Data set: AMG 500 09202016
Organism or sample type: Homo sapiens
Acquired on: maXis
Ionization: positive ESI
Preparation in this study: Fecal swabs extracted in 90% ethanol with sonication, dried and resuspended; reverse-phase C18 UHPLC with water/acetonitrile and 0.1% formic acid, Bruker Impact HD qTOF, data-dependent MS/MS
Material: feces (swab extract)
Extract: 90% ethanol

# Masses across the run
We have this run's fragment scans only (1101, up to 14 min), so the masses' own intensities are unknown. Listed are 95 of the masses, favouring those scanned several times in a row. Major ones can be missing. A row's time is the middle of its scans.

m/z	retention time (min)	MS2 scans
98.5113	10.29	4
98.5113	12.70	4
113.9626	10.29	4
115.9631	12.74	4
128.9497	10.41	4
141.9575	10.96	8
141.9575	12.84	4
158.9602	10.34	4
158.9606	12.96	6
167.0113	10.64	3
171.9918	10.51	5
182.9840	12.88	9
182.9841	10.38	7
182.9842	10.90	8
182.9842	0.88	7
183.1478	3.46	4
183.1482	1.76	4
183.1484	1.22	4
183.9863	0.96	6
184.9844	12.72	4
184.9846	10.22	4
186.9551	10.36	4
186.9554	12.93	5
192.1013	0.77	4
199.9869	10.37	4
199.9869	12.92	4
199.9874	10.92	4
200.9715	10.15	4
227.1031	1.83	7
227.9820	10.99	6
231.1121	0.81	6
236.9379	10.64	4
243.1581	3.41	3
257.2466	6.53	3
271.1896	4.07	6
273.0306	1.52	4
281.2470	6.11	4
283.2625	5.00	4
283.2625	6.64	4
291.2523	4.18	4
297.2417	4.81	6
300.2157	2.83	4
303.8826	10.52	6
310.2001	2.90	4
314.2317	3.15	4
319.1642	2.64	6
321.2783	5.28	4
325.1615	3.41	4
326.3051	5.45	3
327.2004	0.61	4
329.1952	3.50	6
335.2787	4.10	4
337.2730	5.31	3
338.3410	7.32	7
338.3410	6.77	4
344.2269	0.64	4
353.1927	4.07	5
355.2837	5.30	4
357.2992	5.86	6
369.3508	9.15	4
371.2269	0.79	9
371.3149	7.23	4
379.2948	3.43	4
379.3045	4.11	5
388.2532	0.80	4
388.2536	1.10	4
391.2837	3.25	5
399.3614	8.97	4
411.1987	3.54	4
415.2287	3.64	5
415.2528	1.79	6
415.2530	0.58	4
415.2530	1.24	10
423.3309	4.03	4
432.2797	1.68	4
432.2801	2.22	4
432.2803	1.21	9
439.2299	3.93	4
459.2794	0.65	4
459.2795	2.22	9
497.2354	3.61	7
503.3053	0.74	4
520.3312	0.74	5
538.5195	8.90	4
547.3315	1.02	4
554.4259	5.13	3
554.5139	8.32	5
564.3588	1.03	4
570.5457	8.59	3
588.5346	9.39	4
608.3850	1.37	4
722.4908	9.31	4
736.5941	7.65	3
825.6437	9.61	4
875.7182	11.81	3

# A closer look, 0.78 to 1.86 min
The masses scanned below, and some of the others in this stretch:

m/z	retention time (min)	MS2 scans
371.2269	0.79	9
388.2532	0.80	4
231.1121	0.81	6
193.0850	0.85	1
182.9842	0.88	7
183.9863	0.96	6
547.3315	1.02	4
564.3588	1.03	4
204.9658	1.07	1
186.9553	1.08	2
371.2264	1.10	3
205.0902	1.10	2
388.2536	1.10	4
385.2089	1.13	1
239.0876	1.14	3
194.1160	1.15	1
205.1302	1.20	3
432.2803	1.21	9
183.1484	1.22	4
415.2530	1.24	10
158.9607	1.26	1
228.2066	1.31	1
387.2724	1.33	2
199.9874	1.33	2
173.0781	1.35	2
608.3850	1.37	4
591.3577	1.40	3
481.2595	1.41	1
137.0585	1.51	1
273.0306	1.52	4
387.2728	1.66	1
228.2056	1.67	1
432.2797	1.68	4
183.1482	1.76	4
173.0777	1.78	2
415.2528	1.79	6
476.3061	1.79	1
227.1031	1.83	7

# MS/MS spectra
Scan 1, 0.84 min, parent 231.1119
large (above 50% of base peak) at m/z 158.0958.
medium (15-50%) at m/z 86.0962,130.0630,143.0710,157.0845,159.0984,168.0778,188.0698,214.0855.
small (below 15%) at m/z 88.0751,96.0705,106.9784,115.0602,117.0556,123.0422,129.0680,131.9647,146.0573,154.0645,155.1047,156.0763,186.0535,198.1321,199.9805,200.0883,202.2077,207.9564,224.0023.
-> C13H15N2O2+; most likely C13H14N2O2 as [M+H]+. No structure assigned. Estimated probability 0.80.
Peaks:
- 88.0751 = C4H10NO+
- 117.0556 = C8H7N+•
- 123.0422 = C7H7O2+
- 129.0680 = C10H9+
- 143.0710 = C10H9N+•
- 154.0645 = C11H8N+ (C2H7NO2 lost)
- 158.0958 = C11H12N+ (C2H3NO2 lost)
- 186.0535 = C11H8NO2+ (C2H7N lost)
- 188.0698 = C11H10NO2+ (C2H5N lost)
- 214.0855 = C13H12NO2+ (NH3 lost)
Structure candidates for C13H14N2O2 [M+H]+, most likely first:
- Tetrahydroharman-3-carboxylic acid, CC1NC(C(=O)O)Cc2c1[nH]c1ccccc21 (42%)
- CC1Cc2c([nH]c3ccccc23)C(C(=O)O)N1 (3%)
- not listed (55%)

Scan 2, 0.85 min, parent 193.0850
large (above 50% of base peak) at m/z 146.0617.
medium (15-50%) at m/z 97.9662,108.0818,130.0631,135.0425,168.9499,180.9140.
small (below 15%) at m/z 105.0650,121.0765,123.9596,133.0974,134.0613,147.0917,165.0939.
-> Best ion formula, uncertain: C11H13O3+. This spectrum alone may not be enough to confirm it. Some main peaks are unassigned, so the spectrum may be mixed.

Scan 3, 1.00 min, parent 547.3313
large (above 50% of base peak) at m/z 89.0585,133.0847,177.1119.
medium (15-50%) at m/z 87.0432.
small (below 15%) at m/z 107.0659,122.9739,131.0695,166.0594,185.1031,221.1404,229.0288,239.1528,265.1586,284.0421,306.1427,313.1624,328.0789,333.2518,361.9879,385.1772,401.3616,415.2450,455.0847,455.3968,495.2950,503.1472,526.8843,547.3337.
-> [M+H]+ of C24H50O13, probably dodecaethylene glycol, OCCOCCOCCOCCOCCOCCOCCOCCOCCOCCOCCOCCO. Estimated probability 0.83. Likely class: Organooxygen compounds.
Peaks:
- 87.0432 = C4H7O2+
- 89.0585 = C4H9O2+ from *CCOCCO
- 131.0695 = C6H11O3+
- 133.0847 = C6H13O3+ from *CCOCCOCCO
- 177.1119 = C8H17O4+ from *CCOCCOCCOCCO
- 547.3337 = C24H51O13+ (precursor)
Structure candidates for C24H50O13 [M+H]+, most likely first:
- dodecaethylene glycol, OCCOCCOCCOCCOCCOCCOCCOCCOCCOCCOCCOCCO (83%)
- OCCOCCOCCOCCOCCOCCCCOCCOCCOCCOCCOCCOO (3%)
- not listed (14%)

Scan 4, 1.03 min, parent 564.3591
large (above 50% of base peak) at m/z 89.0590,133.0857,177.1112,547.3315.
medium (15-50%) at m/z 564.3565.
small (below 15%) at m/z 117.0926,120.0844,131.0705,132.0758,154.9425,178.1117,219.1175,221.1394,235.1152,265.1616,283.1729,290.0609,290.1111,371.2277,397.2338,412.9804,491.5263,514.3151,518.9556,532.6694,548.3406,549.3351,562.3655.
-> Elutes with scan 3, and the two masses fit one molecule, C24H50O13, as [M+H]+ there and [M+NH4]+ here. [M+NH4]+ of C24H50O13. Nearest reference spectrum dodecaethylene glycol, OCCOCCOCCOCCOCCOCCOCCOCCOCCOCCOCCOCCO; the fit is partial, so an isomer is as likely.
Peaks:
- 89.0590 = C4H9O2+
- 133.0857 = C6H13O3+
- 177.1112 = C8H17O4+
- 221.1394 = C13H19NO2+•
- 265.1616 = C12H25O6+
- 547.3315 = C24H51O13+ (NH3 lost)
- 564.3565 = C24H54NO13+ (precursor)

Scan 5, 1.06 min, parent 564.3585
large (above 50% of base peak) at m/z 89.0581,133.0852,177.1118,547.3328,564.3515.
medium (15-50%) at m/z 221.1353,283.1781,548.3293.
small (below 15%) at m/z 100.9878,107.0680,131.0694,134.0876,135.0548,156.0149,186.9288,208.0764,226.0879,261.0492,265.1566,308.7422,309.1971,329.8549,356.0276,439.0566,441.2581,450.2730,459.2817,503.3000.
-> Comes out with scan 3, and the two masses fit one molecule, C24H50O13, as [M+H]+ there and [M+NH4]+ here. C24H50O13, seen as [M+NH4]+; assigned to dodecaethylene glycol, OCCOCCOCCOCCOCCOCCOCCOCCOCCOCCOCCOCCO. Estimated probability 0.93. Likely class: Organooxygen compounds.
Peaks:
- 89.0581 = C4H9O2+ from *CCOCCO
- 131.0694 = C6H11O3+
- 133.0852 = C6H13O3+ from *CCOCCOCCO
- 177.1118 = C8H17O4+ from *CCOCCOCCOCCO
- 221.1353 = C10H21O5+ from *CCOCCOCCOCCOCCO
- 265.1566 = C19H21O+
- 503.3000 = C22H47O12+ from *OCCOCCOCCOCCOCCOCCOCCOCCOCCOCCOCCO
- 564.3515 = C24H54NO13+ (precursor)
Structure candidates for C24H50O13 [M+NH4]+, most likely first:
- dodecaethylene glycol, OCCOCCOCCOCCOCCOCCOCCOCCOCCOCCOCCOCCO (93%)
- not listed (7%)

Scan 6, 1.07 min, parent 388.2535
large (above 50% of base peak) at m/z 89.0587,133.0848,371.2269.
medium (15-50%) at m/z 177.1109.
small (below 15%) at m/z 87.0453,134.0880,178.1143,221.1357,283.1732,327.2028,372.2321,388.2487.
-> C16H34O9, seen as [M+NH4]+; assigned to Octaethylene glycol, OCCOCCOCCOCCOCCOCCOCCOCCO. Estimated probability 0.90. Likely class: Organooxygen compounds.
Peaks:
- 89.0587 = C4H9O2+ from *CCOCCO
- 133.0848 = C6H13O3+ from *CCOCCOCCO
- 177.1109 = C8H17O4+ from *CCOCCOCCOCCO
- 283.1732 = C12H27O7+ from *OCCOCCOCCOCCOCCOCCO
- 371.2269 = C16H35O9+ (NH3 lost)
- 388.2487 = C16H38NO9+ (precursor)
Structure candidates for C16H34O9 [M+NH4]+, most likely first:
- Octaethylene glycol, OCCOCCOCCOCCOCCOCCOCCOCCO (90%)
- not listed (10%)

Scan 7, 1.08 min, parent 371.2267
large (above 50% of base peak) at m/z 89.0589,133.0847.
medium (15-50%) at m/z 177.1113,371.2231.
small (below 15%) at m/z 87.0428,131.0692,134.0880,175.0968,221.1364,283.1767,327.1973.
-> Appears at about the same time as scan 6, and together they fit one molecule, C16H34O9, as [M+NH4]+ there and [M+H]+ here. The ion is then C16H35O9+.
Peaks:
- 87.0428 = C4H7O2+
- 89.0589 = C4H9O2+
- 133.0847 = C6H13O3+
- 177.1113 = C8H17O4+
- 221.1364 = C10H21O5+
- 327.1973 = C14H31O8+ (C2H4O lost)
- 371.2231 = C16H35O9+ (precursor)

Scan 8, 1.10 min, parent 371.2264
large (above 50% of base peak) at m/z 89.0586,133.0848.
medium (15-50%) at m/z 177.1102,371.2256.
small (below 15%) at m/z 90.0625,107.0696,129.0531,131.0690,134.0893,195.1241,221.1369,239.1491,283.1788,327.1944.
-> Appears at about the same time as scan 6, and the two masses fit one molecule, C16H34O9, as [M+NH4]+ there and [M+H]+ here. The ion is then C16H35O9+.
Peaks:
- 89.0586 = C4H9O2+
- 133.0848 = C6H13O3+
- 177.1102 = C8H17O4+
- 221.1369 = C10H21O5+
- 371.2256 = C16H35O9+ (precursor)

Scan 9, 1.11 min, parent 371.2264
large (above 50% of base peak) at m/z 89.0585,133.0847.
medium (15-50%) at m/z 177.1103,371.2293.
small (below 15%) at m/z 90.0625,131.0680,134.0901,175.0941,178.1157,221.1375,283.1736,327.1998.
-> Elutes with scan 6, and together they fit one molecule, C16H34O9, as [M+NH4]+ there and [M+H]+ here. That would make the ion C16H35O9+.
Peaks:
- 89.0585 = C4H9O2+
- 133.0847 = C6H13O3+
- 175.0941 = C8H15O4+
- 177.1103 = C8H17O4+
- 221.1375 = C10H21O5+
- 283.1736 = C12H27O7+ (C4H8O2 lost)
- 327.1998 = C14H31O8+ (C2H4O lost)

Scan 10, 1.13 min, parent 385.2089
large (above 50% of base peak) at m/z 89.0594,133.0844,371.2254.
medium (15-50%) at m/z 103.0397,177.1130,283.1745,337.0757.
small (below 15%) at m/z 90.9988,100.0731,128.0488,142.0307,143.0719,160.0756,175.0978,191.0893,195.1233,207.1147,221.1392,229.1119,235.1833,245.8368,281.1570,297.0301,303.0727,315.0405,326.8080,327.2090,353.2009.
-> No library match. No formula scored well. By mass alone: 128.0488 C9H6N+, 89.0594 C4H9O2+. Commonly read as 89.0594 (polyethylene glycol unit), though other structures fit.

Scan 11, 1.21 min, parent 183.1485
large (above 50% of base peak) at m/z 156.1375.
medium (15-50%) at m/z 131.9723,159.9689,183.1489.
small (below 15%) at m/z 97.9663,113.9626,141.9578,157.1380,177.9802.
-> C10H19N2O+; most likely C10H18N2O as [M+H]+. No structure assigned. Estimated probability 0.92.
Peaks:
- 156.1375 = C9H18NO+ (HCN lost)
- 183.1489 = C10H19N2O+ (precursor)

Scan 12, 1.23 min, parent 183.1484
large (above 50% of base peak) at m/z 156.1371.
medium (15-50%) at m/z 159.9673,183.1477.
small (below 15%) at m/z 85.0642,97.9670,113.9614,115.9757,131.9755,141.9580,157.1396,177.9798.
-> C10H19N2O+; most likely C10H18N2O as [M+H]+. No structure assigned. Estimated probability 0.92.
Peaks:
- 85.0642 = C5H9O+ (C5H10N2 lost)
- 156.1371 = C9H18NO+ (HCN lost)
- 183.1477 = C10H19N2O+ (precursor)

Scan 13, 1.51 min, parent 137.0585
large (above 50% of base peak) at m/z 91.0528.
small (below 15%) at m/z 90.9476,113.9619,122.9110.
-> C8H9O2+; most likely C8H8O2 as [M+H]+. No structure assigned. A better scan would help confirm this. Estimated probability 0.74.
Peaks:
- 91.0528 = C7H7+ (CH2O2 lost)
Structure candidates for C8H8O2 [M+H]+, most likely first:
- Phenylacetic acid, O=C(O)Cc1ccccc1 (28%)
- 2-Hydroxyacetophenone, O=C(CO)c1ccccc1 (3%)
- not listed (69%)

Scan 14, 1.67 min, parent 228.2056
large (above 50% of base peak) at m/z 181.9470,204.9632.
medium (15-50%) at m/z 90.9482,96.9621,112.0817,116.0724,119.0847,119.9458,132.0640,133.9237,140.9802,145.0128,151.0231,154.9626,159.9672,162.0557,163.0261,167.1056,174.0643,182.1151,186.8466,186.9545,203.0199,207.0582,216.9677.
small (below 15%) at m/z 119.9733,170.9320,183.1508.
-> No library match. No formula scored well.

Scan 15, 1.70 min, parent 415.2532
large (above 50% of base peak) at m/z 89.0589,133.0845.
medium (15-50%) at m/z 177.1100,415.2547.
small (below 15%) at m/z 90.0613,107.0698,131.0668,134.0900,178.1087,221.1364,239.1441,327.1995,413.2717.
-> Putatively Nonaethylene glycol (C18H38O10, [M+H]+): OCCOCCOCCOCCOCCOCCOCCOCCOCCO No standard was run, so an isomer is possible.
Peaks:
- 89.0589 = C4H9O2+ from *CCOCCO
- 107.0698 = C4H11O3+ from *OCCOCCO
- 133.0845 = C6H13O3+ from *CCOCCOCCO
- 177.1100 = C8H17O4+ from *CCOCCOCCOCCO
- 221.1364 = C10H21O5+ from *CCOCCOCCOCCOCCO
- 327.1995 = C14H31O8+ from *OCCOCCOCCOCCOCCOCCOCCO
- 415.2547 = C18H39O10+ (precursor)

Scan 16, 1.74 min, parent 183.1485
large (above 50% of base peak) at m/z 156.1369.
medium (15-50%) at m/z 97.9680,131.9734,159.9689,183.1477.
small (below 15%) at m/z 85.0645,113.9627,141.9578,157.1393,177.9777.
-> C10H19N2O+; most likely C10H18N2O as [M+H]+. No structure assigned. Estimated probability 0.92.
Peaks:
- 85.0645 = C5H9O+ (C5H10N2 lost)
- 156.1369 = C9H18NO+ (HCN lost)
- 183.1477 = C10H19N2O+ (precursor)

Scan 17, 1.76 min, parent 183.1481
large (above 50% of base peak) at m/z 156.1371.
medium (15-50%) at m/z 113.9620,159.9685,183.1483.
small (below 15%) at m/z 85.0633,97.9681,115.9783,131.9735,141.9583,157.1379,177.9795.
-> C10H19N2O+; most likely C10H18N2O as [M+H]+. No structure assigned. Estimated probability 0.92.
Peaks:
- 156.1371 = C9H18NO+ (HCN lost)
- 183.1483 = C10H19N2O+ (precursor)

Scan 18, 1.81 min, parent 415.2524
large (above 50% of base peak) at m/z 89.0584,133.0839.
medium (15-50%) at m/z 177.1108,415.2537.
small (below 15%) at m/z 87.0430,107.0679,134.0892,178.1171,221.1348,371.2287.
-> [M+H]+ of Nonaethylene glycol (C18H38O10); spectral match. OCCOCCOCCOCCOCCOCCOCCOCCOCCO.
Peaks:
- 87.0430 = C4H7O2+
- 89.0584 = C4H9O2+ from *CCOCCO
- 177.1108 = C8H17O4+ from *CCOCCOCCOCCO
- 415.2537 = C18H39O10+ (precursor)

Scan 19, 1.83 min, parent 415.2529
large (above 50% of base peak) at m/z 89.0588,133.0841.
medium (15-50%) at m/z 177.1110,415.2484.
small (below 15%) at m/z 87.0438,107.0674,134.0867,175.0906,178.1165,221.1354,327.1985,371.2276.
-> Level 3: C18H38O10 | [M+H]+ | Nonaethylene glycol or isomer | OCCOCCOCCOCCOCCOCCOCCOCCOCCO. (Organooxygen compounds).
Peaks:
- 87.0438 = C4H7O2+
- 89.0588 = C4H9O2+
- 133.0841 = C6H13O3+
- 177.1110 = C8H17O4+
- 221.1354 = C10H21O5+
- 327.1985 = C14H31O8+ (C4H8O2 lost)
- 415.2484 = C18H39O10+ (precursor)

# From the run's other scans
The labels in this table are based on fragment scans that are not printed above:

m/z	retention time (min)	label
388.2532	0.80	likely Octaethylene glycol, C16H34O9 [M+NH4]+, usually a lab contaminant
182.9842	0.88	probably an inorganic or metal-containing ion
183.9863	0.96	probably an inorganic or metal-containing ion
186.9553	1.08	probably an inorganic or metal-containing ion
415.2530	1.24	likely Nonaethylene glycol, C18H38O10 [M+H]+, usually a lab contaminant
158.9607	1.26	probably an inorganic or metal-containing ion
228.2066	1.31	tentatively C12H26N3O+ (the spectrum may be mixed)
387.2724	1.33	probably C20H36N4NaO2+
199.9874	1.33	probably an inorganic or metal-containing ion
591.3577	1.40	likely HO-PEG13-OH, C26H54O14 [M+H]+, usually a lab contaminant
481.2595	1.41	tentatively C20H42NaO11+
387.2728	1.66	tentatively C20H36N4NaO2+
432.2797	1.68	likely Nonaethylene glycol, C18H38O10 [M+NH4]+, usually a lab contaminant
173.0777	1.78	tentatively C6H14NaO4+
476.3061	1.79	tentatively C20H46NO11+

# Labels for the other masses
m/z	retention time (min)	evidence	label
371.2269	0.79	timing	probably [M+H]+ of the molecule that gives 388.2532 (likely Octaethylene glycol), usually a lab contaminant
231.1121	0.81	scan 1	probably C13H14N2O2 [M+H]+
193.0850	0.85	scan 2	tentatively C11H13O3+ (the spectrum may be mixed)
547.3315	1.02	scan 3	likely dodecaethylene glycol, C24H50O13 [M+H]+, usually a lab contaminant
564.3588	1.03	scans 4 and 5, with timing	probably [M+NH4]+ of the molecule that gives 547.3315 (likely dodecaethylene glycol), usually a lab contaminant
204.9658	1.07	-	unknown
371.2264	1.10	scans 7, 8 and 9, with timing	probably [M+H]+ of the molecule that gives 388.2536 (Octaethylene glycol), usually a lab contaminant
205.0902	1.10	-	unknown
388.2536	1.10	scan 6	Octaethylene glycol, C16H34O9 [M+NH4]+, usually a lab contaminant
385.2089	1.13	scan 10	unknown
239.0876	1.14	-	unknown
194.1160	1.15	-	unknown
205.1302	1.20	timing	probably [M+Na]+ of the molecule that gives 183.1484 (C10H18N2O)
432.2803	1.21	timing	probably [M+NH4]+ of the molecule that gives 415.2530 (likely Nonaethylene glycol), usually a lab contaminant
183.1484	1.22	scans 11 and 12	probably C10H18N2O [M+H]+
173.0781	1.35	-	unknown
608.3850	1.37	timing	probably [M+NH4]+ of the molecule that gives 591.3577 (likely HO-PEG13-OH), usually a lab contaminant
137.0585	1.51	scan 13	probably C8H8O2 [M+H]+
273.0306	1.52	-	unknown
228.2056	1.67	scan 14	unknown
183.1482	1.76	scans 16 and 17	probably C10H18N2O [M+H]+
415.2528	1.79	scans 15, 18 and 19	putatively Nonaethylene glycol, C18H38O10 [M+H]+, usually a lab contaminant
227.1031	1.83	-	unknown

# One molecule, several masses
- At 0.80 min, 2 masses probably come from one molecule, likely Octaethylene glycol (C16H34O9), usually a lab contaminant: 388.2532 [M+NH4]+ and 371.2269 [M+H]+.
- At 1.02 min, 2 masses probably come from one molecule, likely dodecaethylene glycol (C24H50O13), usually a lab contaminant: 547.3315 [M+H]+ and 564.3588 [M+NH4]+.
- At 1.10 min, 2 masses probably come from one molecule, Octaethylene glycol (C16H34O9), usually a lab contaminant: 388.2536 [M+NH4]+ and 371.2264 [M+H]+.
- At 1.22 min, 2 masses probably come from one molecule, C10H18N2O: 183.1484 [M+H]+ and 205.1302 [M+Na]+.
- At 1.24 min, 2 masses probably come from one molecule, likely Nonaethylene glycol (C18H38O10), usually a lab contaminant: 415.2530 [M+H]+ and 432.2803 [M+NH4]+.
- At 1.40 min, 2 masses probably come from one molecule, likely HO-PEG13-OH (C26H54O14), usually a lab contaminant: 591.3577 [M+H]+ and 608.3850 [M+NH4]+.